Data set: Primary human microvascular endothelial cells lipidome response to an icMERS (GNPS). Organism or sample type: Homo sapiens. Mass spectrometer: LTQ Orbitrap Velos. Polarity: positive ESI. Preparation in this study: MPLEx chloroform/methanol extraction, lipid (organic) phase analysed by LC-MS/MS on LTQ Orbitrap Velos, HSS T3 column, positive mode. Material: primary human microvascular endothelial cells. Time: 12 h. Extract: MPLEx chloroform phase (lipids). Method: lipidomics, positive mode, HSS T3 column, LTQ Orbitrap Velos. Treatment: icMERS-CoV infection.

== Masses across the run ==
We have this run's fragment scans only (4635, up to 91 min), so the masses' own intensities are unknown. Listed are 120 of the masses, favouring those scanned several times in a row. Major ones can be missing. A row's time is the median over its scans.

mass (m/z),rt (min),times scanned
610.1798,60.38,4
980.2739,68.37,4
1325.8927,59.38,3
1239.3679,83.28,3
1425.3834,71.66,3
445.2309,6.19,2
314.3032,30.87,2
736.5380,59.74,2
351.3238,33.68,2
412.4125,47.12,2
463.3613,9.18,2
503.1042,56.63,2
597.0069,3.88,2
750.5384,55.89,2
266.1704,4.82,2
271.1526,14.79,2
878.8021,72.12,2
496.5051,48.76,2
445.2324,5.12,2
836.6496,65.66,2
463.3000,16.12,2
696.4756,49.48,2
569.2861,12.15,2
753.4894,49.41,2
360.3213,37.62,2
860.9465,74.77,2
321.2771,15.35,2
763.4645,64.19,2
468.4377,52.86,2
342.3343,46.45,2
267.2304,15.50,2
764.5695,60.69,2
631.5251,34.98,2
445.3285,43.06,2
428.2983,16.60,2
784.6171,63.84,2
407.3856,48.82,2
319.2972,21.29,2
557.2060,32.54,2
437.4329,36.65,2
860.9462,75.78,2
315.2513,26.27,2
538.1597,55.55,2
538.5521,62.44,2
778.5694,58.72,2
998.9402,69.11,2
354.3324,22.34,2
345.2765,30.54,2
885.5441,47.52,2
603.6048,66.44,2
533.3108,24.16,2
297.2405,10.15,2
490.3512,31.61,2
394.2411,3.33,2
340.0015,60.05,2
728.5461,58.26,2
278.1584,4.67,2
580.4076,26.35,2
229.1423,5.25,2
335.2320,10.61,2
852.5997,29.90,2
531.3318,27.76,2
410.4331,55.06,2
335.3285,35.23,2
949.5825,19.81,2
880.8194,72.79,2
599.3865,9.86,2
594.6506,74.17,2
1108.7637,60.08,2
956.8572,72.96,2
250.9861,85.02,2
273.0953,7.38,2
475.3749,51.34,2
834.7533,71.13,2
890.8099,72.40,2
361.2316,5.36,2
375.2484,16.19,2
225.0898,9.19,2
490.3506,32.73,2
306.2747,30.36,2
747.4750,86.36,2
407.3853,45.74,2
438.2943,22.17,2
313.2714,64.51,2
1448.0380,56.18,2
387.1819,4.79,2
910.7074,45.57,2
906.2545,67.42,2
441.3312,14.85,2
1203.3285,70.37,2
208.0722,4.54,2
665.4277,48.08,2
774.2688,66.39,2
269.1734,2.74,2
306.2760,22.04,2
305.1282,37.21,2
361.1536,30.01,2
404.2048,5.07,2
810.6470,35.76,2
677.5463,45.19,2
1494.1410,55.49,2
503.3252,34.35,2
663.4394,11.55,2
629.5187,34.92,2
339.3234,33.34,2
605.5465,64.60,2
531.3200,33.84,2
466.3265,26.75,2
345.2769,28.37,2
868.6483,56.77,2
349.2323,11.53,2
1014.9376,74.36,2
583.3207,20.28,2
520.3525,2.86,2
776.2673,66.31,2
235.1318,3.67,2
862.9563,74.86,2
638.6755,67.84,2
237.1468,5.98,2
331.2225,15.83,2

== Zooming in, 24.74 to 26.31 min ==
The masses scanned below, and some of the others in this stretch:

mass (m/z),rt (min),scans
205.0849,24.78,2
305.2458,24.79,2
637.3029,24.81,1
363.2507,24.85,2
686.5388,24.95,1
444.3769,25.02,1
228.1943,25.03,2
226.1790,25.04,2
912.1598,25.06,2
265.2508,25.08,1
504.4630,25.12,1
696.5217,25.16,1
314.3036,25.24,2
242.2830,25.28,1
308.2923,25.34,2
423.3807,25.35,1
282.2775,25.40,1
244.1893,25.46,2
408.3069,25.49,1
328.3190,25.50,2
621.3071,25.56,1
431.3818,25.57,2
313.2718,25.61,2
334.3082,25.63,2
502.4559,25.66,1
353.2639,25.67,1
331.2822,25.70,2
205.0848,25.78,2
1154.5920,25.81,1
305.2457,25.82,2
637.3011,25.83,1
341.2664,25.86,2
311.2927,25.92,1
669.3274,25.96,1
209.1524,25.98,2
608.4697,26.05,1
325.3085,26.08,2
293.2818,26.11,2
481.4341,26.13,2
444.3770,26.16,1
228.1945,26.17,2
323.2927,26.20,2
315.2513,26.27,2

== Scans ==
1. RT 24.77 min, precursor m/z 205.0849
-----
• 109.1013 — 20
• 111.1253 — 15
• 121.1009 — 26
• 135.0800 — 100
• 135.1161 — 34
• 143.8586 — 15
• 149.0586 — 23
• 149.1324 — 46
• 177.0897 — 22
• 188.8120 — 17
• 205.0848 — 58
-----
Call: Ion formula C12H13O3+; adduct and structure open. A better scan would help confirm this. (p = 0.92).
Assigned peaks: 205.0848 C12H13O3+ (precursor); 177.0897 C11H13O2+ loss of CO; 149.0586 C9H9O2+ loss of C3H4O; 135.0800 C9H11O+ loss of C3H2O2; 121.1009 C9H13+ loss of C3O3

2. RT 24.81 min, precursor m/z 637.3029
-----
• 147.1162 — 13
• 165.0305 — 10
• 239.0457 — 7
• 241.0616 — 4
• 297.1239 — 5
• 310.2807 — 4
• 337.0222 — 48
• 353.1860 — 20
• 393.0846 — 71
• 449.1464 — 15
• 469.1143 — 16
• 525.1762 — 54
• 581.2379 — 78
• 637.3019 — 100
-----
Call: Best ion formula, uncertain: C33H51O8P2+. A better scan would help confirm this. (p = 0.59).
Assigned peaks: 637.3019 C33H51O8P2+ (precursor); 581.2379 C29H43O8P2+ loss of C4H8; 525.1762 C25H35O8P2+; 469.1143 C21H27O8P2+; 449.1464 C19H31O8P2+; 393.0846 C15H23O8P2+; 353.1860 C19H30O4P+; 337.0222 C11H15O8P2+; 297.1239 C15H22O4P+; 241.0616 C11H14O4P+; 239.0457 C11H12O4P+; 165.0305 C5H10O4P+; 147.1162 C11H15+
Ranked candidates for C33H50O8P2 [M+H]+: CC(C)(C)c1ccc(OP2(=O)OCC3(CO2)COP(=O)(Oc2ccc(C(C)(C)C)cc2C(C)(C)C)OC3)c(C(C)(C)C)c1 (0.34); something else (0.66)

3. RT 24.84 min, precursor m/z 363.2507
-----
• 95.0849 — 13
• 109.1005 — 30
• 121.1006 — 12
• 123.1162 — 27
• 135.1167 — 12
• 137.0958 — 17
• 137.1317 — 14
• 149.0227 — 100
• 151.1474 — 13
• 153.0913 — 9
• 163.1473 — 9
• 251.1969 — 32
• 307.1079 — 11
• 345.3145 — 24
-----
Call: C22H35O4+; most likely C22H34O4 as [M+H]+. No structure assigned. (p = 0.74).
Assigned peaks: 163.1473 C12H19+; 151.1474 C11H19+; 149.0227 C8H5O3+; 137.1317 C10H17+; 137.0958 C9H13O+; 135.1167 C10H15+; 123.1162 C9H15+; 121.1006 C9H13+; 109.1005 C8H13+; 95.0849 C7H11+

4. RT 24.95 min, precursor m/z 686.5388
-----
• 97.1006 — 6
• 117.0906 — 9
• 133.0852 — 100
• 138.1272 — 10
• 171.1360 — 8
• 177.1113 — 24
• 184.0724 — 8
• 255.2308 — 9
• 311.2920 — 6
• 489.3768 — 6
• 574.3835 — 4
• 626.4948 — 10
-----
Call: Best ion formula, uncertain: C35H76NO11+. (p = 0.67).
Assigned peaks: 311.2920 C20H39O2+; 255.2308 C16H31O2+; 177.1113 C8H17O4+; 133.0852 C6H13O3+; 117.0906 C6H13O2+; 97.1006 C7H13+
Ranked candidates for C35H72O11 [M+NH4]+: CCCCCCCCCCCCCCCOCCOCCOCCOCCOCCOCCOCCOCCOCCOCCO (0.40); something else (0.60)

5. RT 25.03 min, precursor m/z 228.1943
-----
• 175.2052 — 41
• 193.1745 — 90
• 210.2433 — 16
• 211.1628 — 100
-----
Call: Ion formula C13H26NO2+; adduct and structure open. A better scan would help confirm this. Much of the strong signal is not assigned to this ion.

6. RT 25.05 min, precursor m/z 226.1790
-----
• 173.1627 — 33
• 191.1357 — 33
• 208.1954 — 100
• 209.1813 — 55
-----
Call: Ion formula C13H24NO2+; adduct and structure open. A better scan would help confirm this. Much of the strong signal is not assigned to this ion.

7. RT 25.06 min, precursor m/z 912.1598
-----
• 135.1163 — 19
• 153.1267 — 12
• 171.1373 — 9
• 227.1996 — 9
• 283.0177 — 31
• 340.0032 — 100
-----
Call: Tentatively 3-Hydroxy-3-methylglutaryl-CoA, CC(O)(CC(=O)O)CC(=O)SCCNC(=O)CCNC(=O)C(O)C(C)(C)COP(=O)(O)OP(=O)(O)OCC1OC(n2cnc3c(N)ncnc32)C(O)C1OP(=O)(O)O (C27H44N7O20P3S, [M+H]+). A better scan would help confirm this. (p = 0.57).
Assigned peaks: 227.1996 C14H27O2+; 171.1373 C10H19O2+; 153.1267 C10H17O+; 135.1163 C10H15+
Ranked candidates for C27H44N7O20P3S [M+H]+: 3-Hydroxy-3-methylglutaryl-CoA, CC(O)(CC(=O)O)CC(=O)SCCNC(=O)CCNC(=O)C(O)C(C)(C)COP(=O)(O)OP(=O)(O)OCC1OC(n2cnc3c(N)ncnc32)C(O)C1OP(=O)(O)O (0.57); 3-Hydroxyadipyl-CoA, CC(C)(COP(=O)(O)OP(=O)(O)OCC1OC(n2cnc3c(N)ncnc32)C(O)C1OP(=O)(O)O)C(O)C(=O)NCCC(=O)NCCSC(=O)CC(O)CCC(=O)O (0.03); something else (0.40)

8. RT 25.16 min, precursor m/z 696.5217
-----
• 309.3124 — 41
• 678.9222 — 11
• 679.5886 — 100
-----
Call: Likely inorganic or metal-containing ion. (p = 0.65)

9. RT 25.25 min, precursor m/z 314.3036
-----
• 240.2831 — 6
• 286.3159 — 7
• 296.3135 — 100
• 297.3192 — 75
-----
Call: Ion formula C19H40NO2+; adduct and structure open. Much of the strong signal is not assigned to this ion.

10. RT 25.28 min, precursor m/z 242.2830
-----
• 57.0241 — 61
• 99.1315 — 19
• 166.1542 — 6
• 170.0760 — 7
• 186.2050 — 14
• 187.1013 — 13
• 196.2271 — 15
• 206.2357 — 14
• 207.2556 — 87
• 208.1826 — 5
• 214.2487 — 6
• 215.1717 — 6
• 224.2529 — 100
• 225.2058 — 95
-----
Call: Best ion formula, uncertain: C16H36N+. Much of the strong signal is not assigned to this ion.

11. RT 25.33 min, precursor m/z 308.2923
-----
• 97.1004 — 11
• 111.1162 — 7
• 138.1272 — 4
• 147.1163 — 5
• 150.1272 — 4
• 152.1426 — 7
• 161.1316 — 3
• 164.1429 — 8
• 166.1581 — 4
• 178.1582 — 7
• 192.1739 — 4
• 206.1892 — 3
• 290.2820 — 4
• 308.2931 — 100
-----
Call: C20H38NO+; most likely C20H37NO as [M+H]+. No structure assigned. (p = 0.86).
Assigned peaks: 308.2931 C20H38NO+ (precursor); 290.2820 C20H36N+ loss of H2O; 206.1892 C14H24N+; 192.1739 C13H22N+; 178.1582 C12H20N+; 166.1581 C11H20N+; 164.1429 C11H18N+; 161.1316 C12H17+; 152.1426 C10H18N+; 150.1272 C10H16N+; 147.1163 C11H15+; 138.1272 C9H16N+; 111.1162 C8H15+; 97.1004 C7H13+

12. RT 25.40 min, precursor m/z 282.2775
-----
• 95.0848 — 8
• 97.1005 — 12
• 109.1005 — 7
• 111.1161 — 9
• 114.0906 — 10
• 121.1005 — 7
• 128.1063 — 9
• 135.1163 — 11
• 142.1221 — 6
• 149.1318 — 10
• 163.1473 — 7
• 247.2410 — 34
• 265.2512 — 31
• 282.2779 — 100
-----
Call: A weak lead: FA 18:1 amide, C18H35NO, [M+H]+. (p = 0.61).
Assigned peaks: 282.2779 C18H36NO+ (precursor); 265.2512 C18H33O+ loss of NH3; 247.2410 C18H31+ loss of H2O + NH3; 149.1318 C11H17+; 142.1221 C8H16NO+; 135.1163 C10H15+; 128.1063 C7H14NO+; 121.1005 C9H13+; 114.0906 C6H12NO+; 111.1161 C8H15+; 109.1005 C8H13+; 97.1005 C7H13+; 95.0848 C7H11+

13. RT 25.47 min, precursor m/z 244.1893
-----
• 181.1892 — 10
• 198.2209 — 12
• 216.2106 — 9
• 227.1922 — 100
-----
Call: Ion formula C13H26NO3+; adduct and structure open. A better scan would help confirm this. Much of the strong signal is not assigned to this ion.

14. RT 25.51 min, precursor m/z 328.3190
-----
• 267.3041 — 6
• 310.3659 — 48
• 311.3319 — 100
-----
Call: Ion formula C20H42NO2+; adduct and structure open. A better scan would help confirm this. Much of the strong signal is not assigned to this ion.

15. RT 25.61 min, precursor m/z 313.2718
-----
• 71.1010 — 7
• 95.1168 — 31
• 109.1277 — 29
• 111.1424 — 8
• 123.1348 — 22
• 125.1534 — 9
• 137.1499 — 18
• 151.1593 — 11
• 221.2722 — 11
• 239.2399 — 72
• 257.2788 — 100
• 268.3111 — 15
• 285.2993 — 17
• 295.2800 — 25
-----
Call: Best ion formula, uncertain: C19H37O3+. A better scan would help confirm this. Much of the strong signal is not assigned to this ion.

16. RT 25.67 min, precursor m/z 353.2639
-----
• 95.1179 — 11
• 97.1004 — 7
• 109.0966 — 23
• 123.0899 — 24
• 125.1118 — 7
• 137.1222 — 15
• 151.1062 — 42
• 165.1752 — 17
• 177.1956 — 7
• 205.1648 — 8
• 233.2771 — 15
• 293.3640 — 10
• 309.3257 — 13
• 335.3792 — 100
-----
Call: Best ion formula, uncertain: C19H38NaO4+. Another ion of the same compound would help confirm this.

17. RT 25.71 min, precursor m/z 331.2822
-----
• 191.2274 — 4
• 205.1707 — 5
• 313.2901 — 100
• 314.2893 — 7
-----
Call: Best ion formula, uncertain: C19H39O4+. A better scan would help confirm this. Much of the strong signal is not assigned to this ion.

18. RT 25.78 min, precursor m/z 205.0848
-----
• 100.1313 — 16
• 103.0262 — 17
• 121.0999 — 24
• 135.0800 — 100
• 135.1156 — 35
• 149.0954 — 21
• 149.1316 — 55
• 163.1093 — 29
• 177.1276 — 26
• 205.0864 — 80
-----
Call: Best ion formula, uncertain: C12H13O3+.

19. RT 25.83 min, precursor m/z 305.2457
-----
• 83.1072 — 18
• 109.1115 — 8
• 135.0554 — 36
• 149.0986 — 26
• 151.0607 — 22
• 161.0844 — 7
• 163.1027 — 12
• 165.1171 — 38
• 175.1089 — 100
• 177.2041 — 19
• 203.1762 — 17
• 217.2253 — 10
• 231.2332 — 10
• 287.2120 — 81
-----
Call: Ion formula C20H33O2+; adduct and structure open. A better scan would help confirm this. Much of the strong signal is not assigned to this ion.

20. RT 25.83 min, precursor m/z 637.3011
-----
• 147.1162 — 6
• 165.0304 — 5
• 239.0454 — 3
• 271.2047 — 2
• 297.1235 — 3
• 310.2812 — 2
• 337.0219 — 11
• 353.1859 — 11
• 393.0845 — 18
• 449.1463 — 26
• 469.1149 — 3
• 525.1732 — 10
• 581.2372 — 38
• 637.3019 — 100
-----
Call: Best ion formula, uncertain: C33H51O8P2+. (p = 0.61).
Assigned peaks: 637.3019 C33H51O8P2+ (precursor); 469.1149 C21H27O8P2+; 449.1463 C19H31O8P2+; 393.0845 C15H23O8P2+; 353.1859 C19H30O4P+; 337.0219 C11H15O8P2+; 297.1235 C15H22O4P+; 271.2047 C19H27O+; 239.0454 C11H12O4P+; 165.0304 C5H10O4P+; 147.1162 C11H15+
Ranked candidates for C33H50O8P2 [M+H]+: CC(C)(C)c1ccc(OP2(=O)OCC3(CO2)COP(=O)(Oc2ccc(C(C)(C)C)cc2C(C)(C)C)OC3)c(C(C)(C)C)c1 (0.41); something else (0.59)

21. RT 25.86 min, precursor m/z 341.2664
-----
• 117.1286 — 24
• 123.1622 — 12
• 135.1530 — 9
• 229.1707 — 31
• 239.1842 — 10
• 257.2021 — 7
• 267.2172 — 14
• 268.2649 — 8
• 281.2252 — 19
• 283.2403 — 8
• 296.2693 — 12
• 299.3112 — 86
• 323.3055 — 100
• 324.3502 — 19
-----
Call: Best ion formula, uncertain: C20H37O4+. A better scan would help confirm this.

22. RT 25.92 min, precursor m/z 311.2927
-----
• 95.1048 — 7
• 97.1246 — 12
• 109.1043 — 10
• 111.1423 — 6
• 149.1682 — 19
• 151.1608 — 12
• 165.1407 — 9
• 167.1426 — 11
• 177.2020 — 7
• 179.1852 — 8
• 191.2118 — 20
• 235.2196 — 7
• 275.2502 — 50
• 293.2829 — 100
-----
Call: C20H39O2+; most likely C20H38O2 as [M+H]+. No structure assigned.

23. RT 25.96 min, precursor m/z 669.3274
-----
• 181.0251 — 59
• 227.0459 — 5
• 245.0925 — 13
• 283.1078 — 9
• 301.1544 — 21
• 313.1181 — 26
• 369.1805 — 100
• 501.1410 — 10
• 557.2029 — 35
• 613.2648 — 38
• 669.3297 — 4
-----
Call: Mass differences fit C4H8 to 613.2648. Tentative formulas, best first: C41H46N2NaO5+, score 0.17.

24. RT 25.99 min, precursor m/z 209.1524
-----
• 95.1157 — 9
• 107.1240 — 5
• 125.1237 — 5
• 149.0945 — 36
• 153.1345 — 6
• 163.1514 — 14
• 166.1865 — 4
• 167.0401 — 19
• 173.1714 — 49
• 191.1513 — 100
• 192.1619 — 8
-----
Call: Best ion formula, uncertain: C13H21O2+. Much of the strong signal is not assigned to this ion.

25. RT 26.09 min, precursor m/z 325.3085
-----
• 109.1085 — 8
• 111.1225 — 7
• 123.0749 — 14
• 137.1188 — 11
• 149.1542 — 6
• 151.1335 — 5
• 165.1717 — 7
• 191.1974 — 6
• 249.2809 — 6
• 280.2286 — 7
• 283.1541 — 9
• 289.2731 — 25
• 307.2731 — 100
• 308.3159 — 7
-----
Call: Ion formula C21H41O2+; adduct and structure open. A better scan would help confirm this. Much of the strong signal is not assigned to this ion.

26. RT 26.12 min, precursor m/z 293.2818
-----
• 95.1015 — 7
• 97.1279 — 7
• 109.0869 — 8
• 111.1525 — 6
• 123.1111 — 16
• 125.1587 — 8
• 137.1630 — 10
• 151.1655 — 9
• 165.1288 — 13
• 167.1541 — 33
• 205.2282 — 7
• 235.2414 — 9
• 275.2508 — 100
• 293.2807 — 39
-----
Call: Ion formula C20H37O+; adduct and structure open. A better scan would help confirm this. Much of the strong signal is not assigned to this ion.

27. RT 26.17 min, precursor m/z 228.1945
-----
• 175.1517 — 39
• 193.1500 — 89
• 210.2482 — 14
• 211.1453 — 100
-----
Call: Best ion formula, uncertain: C13H26NO2+. A better scan would help confirm this. Much of the strong signal is not assigned to this ion.

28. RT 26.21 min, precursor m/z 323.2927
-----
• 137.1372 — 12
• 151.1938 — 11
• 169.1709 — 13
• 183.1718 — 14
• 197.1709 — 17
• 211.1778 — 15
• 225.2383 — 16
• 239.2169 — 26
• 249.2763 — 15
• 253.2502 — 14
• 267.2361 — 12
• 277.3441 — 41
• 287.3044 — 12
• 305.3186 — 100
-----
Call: Ion formula C21H39O2+; adduct and structure open. A better scan would help confirm this. Much of the strong signal is not assigned to this ion.

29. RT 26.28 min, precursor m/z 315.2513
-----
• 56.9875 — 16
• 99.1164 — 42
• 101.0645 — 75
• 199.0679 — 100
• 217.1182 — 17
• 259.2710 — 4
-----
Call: Ion formula C18H35O4+; adduct and structure open. A better scan would help confirm this. Much of the strong signal is not assigned to this ion.

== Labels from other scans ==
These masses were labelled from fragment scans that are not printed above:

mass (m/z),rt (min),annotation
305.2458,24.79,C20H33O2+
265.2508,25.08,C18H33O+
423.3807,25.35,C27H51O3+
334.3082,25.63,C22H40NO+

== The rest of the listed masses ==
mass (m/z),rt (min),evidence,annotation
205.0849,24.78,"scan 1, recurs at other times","probably C12H13O3+ (perhaps background, or a peak's tail)"
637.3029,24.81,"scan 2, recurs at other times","tentatively C33H51O8P2+ (perhaps background, or a peak's tail)"
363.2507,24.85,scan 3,probably C22H34O4 [M+H]+
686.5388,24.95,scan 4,tentatively C35H76NO11+
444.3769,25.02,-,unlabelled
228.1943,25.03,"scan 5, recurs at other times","probably C13H26NO2+ (the spectrum may be mixed) (perhaps background, or a peak's tail)"
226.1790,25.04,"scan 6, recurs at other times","probably C13H24NO2+ (the spectrum may be mixed) (perhaps background, or a peak's tail)"
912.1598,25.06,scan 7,"tentatively 3-Hydroxy-3-methylglutaryl-CoA, C27H44N7O20P3S [M+H]+"
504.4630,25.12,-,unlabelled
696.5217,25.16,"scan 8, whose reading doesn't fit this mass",unlabelled
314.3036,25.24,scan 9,probably C19H40NO2+ (the spectrum may be mixed)
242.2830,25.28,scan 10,tentatively C16H36N+ (the spectrum may be mixed)
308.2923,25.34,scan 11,probably C20H37NO [M+H]+
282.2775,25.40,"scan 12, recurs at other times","tentatively FA 18:1 amide, C18H35NO [M+H]+, usually a lab contaminant (perhaps background, or a peak's tail)"
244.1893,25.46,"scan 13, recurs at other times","probably C13H26NO3+ (the spectrum may be mixed) (perhaps background, or a peak's tail)"
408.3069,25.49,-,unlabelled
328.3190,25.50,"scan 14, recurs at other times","probably C20H42NO2+ (the spectrum may be mixed) (perhaps background, or a peak's tail)"
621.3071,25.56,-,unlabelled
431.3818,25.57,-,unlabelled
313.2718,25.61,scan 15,tentatively C19H37O3+ (the spectrum may be mixed)
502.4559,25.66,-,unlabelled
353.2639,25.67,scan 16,tentatively C19H38NaO4+
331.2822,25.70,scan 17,tentatively C19H39O4+ (the spectrum may be mixed)
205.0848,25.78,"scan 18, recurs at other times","tentatively C12H13O3+ (perhaps background, or a peak's tail)"
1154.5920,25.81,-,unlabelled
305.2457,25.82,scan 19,probably C20H33O2+ (the spectrum may be mixed)
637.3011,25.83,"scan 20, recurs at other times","tentatively C33H51O8P2+ (perhaps background, or a peak's tail)"
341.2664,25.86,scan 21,tentatively C20H37O4+
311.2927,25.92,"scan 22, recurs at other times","probably C20H38O2 [M+H]+ (perhaps background, or a peak's tail)"
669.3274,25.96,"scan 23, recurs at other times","unlabelled (perhaps background, or a peak's tail)"
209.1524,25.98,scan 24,tentatively C13H21O2+ (the spectrum may be mixed)
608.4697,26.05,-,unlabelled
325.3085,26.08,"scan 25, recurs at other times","probably C21H41O2+ (the spectrum may be mixed) (perhaps background, or a peak's tail)"
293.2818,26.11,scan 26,probably C20H37O+ (the spectrum may be mixed)
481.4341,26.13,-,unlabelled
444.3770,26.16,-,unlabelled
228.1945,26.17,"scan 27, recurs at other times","tentatively C13H26NO2+ (the spectrum may be mixed) (perhaps background, or a peak's tail)"
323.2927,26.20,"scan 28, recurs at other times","probably C21H39O2+ (the spectrum may be mixed) (perhaps background, or a peak's tail)"
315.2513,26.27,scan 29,probably C18H35O4+ (the spectrum may be mixed)